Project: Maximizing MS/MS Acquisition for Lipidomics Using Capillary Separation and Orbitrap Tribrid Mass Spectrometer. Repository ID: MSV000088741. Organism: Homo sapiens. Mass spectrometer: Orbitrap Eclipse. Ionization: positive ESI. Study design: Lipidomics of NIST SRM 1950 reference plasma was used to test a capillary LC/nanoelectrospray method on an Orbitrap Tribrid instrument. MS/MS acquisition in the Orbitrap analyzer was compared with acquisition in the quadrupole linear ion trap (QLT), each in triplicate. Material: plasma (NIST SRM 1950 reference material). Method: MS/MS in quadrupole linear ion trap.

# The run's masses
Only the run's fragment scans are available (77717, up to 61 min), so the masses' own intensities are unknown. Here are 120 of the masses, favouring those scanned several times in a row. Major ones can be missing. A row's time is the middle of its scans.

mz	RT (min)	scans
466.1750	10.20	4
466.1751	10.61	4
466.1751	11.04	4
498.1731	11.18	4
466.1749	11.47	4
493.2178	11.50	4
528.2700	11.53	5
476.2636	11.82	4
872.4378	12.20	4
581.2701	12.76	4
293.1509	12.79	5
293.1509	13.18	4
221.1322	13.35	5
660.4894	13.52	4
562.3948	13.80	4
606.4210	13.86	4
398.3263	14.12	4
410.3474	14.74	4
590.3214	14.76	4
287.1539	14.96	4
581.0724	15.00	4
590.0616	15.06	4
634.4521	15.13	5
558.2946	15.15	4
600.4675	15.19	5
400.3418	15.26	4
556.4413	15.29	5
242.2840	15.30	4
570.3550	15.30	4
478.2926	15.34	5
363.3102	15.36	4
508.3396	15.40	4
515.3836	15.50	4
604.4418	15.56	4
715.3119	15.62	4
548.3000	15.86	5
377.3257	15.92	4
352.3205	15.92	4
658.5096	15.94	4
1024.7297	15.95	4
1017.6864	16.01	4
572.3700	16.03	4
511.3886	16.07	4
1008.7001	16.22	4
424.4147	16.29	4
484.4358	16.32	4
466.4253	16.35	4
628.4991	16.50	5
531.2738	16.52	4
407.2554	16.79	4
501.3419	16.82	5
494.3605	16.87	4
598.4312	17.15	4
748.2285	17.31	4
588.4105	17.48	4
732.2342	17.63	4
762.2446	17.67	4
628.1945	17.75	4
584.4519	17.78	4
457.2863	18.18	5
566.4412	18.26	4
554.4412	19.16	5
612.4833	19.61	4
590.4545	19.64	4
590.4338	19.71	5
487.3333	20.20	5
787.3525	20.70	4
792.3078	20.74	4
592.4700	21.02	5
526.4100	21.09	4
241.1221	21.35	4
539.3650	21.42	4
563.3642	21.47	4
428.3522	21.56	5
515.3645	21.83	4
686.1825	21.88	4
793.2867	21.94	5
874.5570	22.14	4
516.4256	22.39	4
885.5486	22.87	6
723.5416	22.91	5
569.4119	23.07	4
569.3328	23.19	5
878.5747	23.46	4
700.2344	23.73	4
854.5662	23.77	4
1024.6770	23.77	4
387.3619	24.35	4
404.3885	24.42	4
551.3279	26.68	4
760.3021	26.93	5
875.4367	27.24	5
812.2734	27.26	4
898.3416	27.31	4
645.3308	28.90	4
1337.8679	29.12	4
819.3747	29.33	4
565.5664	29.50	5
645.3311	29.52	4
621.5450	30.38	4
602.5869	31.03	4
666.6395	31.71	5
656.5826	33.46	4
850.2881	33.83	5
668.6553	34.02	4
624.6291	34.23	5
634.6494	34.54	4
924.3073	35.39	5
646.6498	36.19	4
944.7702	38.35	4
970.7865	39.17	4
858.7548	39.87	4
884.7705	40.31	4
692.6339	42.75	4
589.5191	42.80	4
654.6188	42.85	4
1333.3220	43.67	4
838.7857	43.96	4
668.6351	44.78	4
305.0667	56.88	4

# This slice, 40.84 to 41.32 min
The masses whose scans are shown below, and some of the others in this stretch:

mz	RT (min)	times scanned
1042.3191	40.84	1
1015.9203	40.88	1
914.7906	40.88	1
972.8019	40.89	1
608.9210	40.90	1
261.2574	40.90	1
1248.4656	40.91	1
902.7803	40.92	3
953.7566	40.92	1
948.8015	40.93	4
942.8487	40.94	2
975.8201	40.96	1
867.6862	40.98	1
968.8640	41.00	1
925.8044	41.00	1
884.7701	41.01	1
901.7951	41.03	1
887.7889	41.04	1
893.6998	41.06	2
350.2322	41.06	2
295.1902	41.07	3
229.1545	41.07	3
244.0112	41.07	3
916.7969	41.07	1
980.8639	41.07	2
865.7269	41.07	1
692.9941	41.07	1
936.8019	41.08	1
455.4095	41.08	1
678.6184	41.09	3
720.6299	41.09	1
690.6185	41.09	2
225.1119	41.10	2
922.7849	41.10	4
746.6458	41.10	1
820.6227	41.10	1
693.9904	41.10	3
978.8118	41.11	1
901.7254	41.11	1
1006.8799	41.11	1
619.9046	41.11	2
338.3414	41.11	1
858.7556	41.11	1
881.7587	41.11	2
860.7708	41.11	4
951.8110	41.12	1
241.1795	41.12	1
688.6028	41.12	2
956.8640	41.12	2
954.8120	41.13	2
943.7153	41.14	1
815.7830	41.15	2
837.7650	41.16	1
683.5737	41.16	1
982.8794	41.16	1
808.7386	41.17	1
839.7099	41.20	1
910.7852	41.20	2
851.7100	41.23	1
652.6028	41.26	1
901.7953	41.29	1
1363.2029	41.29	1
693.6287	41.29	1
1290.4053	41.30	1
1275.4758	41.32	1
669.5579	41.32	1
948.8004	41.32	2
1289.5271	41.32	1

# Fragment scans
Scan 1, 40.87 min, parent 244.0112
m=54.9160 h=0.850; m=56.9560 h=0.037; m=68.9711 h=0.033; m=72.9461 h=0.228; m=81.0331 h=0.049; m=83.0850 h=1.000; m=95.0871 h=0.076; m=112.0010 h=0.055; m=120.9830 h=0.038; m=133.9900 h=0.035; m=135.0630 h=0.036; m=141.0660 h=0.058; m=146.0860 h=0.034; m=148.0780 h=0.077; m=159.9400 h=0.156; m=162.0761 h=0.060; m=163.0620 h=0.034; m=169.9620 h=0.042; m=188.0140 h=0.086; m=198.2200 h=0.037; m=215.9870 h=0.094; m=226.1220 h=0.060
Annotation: Unassigned.

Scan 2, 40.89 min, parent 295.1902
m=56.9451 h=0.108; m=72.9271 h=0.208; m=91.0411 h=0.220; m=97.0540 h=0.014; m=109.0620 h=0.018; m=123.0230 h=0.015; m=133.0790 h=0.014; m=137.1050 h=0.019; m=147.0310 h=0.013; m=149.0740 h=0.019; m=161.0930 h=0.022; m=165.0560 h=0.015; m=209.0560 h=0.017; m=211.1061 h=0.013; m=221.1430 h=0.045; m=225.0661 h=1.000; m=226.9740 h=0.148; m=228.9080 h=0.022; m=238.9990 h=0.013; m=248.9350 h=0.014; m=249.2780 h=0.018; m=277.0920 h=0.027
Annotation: Reads as siloxane background ion. This scan alone may not settle the call. Estimated probability 0.93.

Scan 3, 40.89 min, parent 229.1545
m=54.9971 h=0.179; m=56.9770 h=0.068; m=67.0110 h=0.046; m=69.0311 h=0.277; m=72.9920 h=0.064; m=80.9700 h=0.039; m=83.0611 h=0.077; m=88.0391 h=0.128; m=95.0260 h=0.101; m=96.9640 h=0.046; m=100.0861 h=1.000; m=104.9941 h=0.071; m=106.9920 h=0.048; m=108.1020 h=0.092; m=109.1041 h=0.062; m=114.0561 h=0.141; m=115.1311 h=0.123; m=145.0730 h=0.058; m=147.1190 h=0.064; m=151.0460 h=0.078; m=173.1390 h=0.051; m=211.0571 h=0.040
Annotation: Best ion formula, uncertain: C11H21N2O3+. This scan alone may not settle the call. Much of the strong signal is not assigned to this ion.

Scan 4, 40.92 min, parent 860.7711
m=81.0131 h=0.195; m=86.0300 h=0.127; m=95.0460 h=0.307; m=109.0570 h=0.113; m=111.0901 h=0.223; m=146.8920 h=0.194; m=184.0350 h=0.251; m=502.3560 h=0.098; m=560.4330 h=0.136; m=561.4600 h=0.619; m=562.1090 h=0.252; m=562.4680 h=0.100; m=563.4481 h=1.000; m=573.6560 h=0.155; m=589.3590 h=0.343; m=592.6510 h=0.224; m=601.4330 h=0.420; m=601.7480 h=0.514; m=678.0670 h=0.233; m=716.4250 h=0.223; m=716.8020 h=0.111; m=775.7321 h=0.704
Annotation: Best ion formula, uncertain: C54H102NO6+. Much of the strong signal is not assigned to this ion.

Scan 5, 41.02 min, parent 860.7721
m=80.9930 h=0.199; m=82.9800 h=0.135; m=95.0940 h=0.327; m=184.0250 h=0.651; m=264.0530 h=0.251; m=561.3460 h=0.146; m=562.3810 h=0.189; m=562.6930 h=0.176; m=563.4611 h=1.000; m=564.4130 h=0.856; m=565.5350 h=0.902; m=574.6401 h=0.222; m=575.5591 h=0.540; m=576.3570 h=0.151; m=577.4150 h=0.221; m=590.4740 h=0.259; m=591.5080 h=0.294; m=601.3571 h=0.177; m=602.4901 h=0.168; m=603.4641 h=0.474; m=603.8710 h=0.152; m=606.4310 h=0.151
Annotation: Best ion formula, uncertain: C54H102NO6+. This scan alone may not settle the call. Much of the strong signal is not assigned to this ion.

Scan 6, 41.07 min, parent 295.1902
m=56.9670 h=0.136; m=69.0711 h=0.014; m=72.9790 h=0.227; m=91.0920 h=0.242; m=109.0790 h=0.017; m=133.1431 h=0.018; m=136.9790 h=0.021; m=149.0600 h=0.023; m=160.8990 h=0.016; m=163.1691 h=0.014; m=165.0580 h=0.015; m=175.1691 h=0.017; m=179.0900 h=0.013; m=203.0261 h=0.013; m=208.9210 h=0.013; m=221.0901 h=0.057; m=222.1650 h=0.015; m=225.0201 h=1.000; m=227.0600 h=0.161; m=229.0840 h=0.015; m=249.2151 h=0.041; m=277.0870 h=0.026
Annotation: Reads as siloxane background ion. This scan alone may not settle the call. Estimated probability 0.93.

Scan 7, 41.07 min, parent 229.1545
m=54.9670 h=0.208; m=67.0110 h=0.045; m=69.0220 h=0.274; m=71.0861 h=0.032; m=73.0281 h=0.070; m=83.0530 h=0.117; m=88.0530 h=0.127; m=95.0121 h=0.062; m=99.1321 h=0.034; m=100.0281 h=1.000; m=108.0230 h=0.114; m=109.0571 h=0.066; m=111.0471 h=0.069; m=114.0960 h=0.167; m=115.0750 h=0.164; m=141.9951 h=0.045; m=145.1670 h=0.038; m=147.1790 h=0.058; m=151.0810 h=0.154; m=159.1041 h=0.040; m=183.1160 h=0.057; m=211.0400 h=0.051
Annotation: Best ion formula, uncertain: C11H21N2O3+. This scan alone may not settle the call.

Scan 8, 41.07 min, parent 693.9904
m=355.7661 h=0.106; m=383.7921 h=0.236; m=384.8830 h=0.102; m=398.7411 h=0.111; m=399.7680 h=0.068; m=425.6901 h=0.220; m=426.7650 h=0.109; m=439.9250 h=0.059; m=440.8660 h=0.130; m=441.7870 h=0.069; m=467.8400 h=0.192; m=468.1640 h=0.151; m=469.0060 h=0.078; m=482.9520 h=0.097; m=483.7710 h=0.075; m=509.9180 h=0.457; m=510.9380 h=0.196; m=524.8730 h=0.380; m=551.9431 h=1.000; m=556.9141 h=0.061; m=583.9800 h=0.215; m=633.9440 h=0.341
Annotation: Reads as inorganic or metal-containing ion. Estimated probability 0.65.

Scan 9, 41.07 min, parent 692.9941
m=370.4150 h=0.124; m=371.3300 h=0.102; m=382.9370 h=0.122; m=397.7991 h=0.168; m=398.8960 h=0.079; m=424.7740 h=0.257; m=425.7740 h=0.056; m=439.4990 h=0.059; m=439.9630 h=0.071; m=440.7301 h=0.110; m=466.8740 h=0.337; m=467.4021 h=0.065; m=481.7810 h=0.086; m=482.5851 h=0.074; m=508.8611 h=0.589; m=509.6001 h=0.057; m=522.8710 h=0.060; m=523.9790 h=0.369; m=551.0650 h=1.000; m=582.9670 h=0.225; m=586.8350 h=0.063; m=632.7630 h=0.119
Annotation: Reads as inorganic or metal-containing ion. Estimated probability 0.65.

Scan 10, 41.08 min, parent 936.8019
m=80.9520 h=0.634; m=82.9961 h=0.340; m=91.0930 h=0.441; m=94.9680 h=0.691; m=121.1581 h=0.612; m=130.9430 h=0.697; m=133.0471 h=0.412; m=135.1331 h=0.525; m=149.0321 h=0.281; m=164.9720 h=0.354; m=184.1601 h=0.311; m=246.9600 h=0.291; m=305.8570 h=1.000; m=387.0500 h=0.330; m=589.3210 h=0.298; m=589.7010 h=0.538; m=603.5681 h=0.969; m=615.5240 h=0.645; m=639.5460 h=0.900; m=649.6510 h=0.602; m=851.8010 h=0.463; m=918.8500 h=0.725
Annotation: Best ion formula, uncertain: C60H106NO6+. Much of the strong signal is not assigned to this ion.

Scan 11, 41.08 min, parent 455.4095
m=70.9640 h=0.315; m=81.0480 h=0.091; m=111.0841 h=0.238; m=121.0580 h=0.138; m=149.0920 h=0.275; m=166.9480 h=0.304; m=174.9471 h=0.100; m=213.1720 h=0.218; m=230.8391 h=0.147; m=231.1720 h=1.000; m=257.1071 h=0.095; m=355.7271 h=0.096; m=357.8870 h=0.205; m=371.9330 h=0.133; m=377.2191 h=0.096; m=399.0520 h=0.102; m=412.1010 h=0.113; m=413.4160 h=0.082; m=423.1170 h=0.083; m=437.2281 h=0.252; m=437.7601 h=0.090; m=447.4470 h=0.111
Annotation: No confident match or formula.

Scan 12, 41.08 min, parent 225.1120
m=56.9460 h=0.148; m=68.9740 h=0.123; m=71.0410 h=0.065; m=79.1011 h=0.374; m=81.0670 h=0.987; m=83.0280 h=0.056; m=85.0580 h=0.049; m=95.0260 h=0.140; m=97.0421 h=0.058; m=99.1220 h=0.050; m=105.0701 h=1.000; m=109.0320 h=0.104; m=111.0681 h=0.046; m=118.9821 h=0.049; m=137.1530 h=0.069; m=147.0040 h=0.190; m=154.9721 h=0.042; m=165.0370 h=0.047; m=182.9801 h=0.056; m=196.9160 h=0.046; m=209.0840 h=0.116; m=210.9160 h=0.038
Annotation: Best ion formula, uncertain: C12H17O4+.

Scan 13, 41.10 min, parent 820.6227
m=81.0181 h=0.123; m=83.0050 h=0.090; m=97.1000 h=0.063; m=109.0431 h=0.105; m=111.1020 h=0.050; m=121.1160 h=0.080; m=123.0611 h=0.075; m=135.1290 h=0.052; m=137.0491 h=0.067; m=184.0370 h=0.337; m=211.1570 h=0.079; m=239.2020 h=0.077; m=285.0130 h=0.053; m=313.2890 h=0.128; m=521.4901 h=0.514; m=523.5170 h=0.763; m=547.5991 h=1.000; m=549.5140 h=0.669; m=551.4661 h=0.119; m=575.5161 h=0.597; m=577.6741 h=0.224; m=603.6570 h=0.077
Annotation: Best ion formula, uncertain: C48H87NO7P+. This scan alone may not settle the call. Estimated probability 0.77.
Assigned peaks:
  97.1000: C7H13+
  184.0370: C4H11NO5P+
  313.2890: C23H37+
  521.4901: C34H65O3+

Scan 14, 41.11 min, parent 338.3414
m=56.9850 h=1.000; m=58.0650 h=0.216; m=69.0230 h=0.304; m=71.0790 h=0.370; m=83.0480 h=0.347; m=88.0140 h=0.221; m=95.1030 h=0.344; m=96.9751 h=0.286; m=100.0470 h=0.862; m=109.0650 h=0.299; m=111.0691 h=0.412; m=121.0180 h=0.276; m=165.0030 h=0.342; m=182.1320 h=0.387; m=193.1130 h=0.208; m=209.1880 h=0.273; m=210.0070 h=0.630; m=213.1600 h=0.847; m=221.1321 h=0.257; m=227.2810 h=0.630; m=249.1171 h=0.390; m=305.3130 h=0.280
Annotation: Unassigned.

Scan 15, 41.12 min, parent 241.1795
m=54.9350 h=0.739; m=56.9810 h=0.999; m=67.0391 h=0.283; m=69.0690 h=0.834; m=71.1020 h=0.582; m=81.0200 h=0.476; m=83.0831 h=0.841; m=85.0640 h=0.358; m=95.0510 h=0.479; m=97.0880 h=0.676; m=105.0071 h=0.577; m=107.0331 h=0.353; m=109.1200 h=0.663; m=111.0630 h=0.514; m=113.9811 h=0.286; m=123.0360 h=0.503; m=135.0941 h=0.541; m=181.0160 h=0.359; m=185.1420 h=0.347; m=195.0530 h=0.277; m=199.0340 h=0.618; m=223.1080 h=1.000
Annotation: Unknown.

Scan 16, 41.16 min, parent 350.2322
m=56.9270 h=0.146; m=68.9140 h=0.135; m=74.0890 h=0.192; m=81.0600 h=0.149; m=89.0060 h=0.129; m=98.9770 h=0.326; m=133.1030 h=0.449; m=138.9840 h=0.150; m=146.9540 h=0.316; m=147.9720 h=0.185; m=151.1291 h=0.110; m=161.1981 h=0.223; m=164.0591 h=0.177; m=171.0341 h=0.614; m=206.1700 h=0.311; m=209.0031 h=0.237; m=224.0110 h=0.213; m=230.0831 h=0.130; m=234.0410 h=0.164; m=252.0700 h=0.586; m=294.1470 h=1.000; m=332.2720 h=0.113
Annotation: Best ion formula, uncertain: C20H32NO4+. This scan alone may not settle the call. Much of the strong signal is not assigned to this ion.

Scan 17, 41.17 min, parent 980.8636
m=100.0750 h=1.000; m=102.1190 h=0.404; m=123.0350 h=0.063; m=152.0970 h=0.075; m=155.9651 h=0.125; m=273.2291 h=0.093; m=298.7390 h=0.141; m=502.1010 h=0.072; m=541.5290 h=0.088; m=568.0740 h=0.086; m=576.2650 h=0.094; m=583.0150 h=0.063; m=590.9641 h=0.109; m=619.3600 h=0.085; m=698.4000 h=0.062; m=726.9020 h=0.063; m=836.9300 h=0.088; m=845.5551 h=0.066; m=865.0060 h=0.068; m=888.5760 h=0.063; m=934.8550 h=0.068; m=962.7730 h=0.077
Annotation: Best ion formula, uncertain: C63H114NO6+. Estimated probability 0.89. Likely class: Glycerolipids.
Assigned peaks:
  934.8550: C62H112NO4+ loss of CH2O2

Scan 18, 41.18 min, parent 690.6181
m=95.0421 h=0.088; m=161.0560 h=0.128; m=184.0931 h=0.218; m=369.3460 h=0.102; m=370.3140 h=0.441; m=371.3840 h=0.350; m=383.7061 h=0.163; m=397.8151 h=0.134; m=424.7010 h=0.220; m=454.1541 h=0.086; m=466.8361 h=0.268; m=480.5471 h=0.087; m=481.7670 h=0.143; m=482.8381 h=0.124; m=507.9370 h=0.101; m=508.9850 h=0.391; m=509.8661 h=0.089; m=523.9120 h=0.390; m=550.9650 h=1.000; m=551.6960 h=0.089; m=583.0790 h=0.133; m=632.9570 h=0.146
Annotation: Best ion formula, uncertain: C47H80NO2+. Much of the strong signal is not assigned to this ion.

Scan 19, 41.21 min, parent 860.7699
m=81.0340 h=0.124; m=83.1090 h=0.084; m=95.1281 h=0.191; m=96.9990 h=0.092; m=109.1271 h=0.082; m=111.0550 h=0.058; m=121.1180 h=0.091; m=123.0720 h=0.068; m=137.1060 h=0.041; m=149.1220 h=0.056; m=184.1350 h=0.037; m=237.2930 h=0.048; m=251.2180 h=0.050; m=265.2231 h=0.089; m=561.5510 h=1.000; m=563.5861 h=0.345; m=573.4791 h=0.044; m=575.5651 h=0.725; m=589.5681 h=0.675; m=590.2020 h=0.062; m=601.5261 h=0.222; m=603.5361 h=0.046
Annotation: Best ion formula, uncertain: C54H102NO6+.

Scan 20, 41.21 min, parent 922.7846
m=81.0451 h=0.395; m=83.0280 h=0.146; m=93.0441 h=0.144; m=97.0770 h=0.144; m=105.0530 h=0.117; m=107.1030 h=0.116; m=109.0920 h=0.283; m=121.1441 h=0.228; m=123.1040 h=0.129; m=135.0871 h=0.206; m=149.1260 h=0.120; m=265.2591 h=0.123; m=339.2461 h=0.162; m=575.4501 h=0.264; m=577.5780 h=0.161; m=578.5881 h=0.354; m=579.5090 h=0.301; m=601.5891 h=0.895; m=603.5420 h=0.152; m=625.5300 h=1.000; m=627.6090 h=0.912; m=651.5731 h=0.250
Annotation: Best ion formula, uncertain: C59H104NO6+.

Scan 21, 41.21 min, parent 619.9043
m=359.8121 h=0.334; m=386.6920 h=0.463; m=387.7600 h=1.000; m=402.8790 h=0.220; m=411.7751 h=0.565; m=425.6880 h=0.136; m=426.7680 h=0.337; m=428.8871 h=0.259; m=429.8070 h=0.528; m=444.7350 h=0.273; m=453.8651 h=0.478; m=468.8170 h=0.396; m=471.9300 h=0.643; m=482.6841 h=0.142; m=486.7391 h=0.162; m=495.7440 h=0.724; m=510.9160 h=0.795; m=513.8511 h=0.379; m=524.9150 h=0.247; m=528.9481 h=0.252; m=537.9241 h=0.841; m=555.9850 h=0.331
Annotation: Reads as inorganic or metal-containing ion. Estimated probability 0.65.

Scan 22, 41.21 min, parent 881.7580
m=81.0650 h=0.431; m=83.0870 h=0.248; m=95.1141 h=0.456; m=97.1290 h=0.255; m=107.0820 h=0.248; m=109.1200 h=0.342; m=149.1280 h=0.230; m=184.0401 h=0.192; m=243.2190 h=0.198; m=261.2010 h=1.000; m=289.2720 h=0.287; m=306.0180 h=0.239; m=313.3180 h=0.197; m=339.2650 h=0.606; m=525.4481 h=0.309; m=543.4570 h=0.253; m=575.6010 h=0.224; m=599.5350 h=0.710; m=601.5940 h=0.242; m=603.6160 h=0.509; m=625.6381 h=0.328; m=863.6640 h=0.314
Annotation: Best ion formula, uncertain: C57H101O6+. This scan alone may not settle the call.

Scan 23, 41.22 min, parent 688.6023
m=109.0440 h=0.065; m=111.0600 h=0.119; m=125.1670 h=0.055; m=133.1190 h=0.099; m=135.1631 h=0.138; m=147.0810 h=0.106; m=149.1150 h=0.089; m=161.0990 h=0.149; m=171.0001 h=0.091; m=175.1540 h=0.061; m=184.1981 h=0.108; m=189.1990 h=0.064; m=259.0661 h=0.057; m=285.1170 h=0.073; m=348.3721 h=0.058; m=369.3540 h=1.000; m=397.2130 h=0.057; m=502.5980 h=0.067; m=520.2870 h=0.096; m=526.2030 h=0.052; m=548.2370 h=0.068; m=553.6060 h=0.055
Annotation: Best ion formula, uncertain: C47H78NO2+.

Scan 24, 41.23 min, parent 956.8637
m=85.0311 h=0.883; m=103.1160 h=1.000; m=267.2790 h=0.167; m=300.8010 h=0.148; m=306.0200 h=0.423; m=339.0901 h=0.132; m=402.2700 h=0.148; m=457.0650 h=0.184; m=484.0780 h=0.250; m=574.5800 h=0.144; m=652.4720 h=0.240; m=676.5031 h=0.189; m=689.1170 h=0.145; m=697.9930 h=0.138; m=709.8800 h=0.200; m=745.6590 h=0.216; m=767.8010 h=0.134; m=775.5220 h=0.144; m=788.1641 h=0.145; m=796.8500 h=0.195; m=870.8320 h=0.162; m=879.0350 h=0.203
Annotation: Best ion formula, uncertain: C61H114NO6+. Much of the strong signal is not assigned to this ion.

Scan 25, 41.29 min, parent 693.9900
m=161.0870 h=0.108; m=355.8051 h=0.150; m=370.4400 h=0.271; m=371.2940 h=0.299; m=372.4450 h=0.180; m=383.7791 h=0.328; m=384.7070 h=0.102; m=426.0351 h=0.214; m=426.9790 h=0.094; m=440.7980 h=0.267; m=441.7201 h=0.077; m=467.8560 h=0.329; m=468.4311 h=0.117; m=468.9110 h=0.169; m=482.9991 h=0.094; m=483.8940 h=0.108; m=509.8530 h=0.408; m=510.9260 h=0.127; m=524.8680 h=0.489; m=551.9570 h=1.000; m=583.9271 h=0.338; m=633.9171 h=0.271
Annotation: Reads as inorganic or metal-containing ion. Estimated probability 0.65.

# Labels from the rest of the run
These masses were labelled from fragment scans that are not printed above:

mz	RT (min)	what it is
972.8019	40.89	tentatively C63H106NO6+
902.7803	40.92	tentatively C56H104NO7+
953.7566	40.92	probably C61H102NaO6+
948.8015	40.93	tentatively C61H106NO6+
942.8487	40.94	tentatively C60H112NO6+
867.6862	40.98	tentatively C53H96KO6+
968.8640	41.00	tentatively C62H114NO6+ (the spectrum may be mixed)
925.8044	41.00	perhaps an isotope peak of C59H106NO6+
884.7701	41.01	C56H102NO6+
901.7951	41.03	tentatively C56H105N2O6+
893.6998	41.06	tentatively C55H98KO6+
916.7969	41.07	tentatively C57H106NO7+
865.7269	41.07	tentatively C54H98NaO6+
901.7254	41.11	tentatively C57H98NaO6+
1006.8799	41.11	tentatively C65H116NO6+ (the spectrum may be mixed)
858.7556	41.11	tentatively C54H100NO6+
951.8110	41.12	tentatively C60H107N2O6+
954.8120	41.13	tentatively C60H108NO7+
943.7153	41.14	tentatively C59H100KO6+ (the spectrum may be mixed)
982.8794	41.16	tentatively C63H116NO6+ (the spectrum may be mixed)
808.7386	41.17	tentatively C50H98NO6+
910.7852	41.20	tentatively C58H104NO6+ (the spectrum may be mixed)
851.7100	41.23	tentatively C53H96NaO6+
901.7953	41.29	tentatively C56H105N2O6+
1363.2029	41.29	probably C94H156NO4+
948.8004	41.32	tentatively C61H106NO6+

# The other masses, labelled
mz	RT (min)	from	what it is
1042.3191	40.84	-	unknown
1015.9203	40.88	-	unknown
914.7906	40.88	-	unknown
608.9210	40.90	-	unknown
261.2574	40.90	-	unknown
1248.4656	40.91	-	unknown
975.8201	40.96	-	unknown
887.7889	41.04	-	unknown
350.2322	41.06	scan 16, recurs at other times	tentatively C20H32NO4+ (the spectrum may be mixed) (perhaps background, or a peak's tail)
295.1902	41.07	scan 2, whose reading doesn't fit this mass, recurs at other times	unknown (perhaps background, or a peak's tail)
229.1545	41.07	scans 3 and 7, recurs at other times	tentatively C11H21N2O3+ (the spectrum may be mixed) (perhaps background, or a peak's tail)
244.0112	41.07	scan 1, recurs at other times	unknown (perhaps background, or a peak's tail)
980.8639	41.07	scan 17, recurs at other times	tentatively C63H114NO6+ (perhaps background, or a peak's tail)
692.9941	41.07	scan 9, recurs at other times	probably an inorganic or metal-containing ion (perhaps background, or a peak's tail)
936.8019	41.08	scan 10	tentatively C60H106NO6+ (the spectrum may be mixed)
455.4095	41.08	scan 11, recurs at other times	unknown (perhaps background, or a peak's tail)
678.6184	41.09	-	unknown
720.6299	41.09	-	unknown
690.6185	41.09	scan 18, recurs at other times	tentatively C47H80NO2+ (the spectrum may be mixed) (perhaps background, or a peak's tail)
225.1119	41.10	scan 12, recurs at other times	tentatively C12H17O4+ (perhaps background, or a peak's tail)
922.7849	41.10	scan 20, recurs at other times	tentatively C59H104NO6+ (perhaps background, or a peak's tail)
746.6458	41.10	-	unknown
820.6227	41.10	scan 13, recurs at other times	tentatively C48H87NO7P+ (perhaps background, or a peak's tail)
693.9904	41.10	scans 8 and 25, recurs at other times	probably an inorganic or metal-containing ion (perhaps background, or a peak's tail)
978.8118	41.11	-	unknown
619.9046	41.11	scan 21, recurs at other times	probably an inorganic or metal-containing ion (perhaps background, or a peak's tail)
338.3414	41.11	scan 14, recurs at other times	unknown (perhaps background, or a peak's tail)
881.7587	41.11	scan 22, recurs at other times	tentatively C57H101O6+ (perhaps background, or a peak's tail)
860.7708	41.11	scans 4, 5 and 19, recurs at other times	tentatively C54H102NO6+ (the spectrum may be mixed) (perhaps background, or a peak's tail)
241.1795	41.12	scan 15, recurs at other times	unknown (perhaps background, or a peak's tail)
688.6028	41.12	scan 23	tentatively C47H78NO2+
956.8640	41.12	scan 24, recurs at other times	tentatively C61H114NO6+ (the spectrum may be mixed) (perhaps background, or a peak's tail)
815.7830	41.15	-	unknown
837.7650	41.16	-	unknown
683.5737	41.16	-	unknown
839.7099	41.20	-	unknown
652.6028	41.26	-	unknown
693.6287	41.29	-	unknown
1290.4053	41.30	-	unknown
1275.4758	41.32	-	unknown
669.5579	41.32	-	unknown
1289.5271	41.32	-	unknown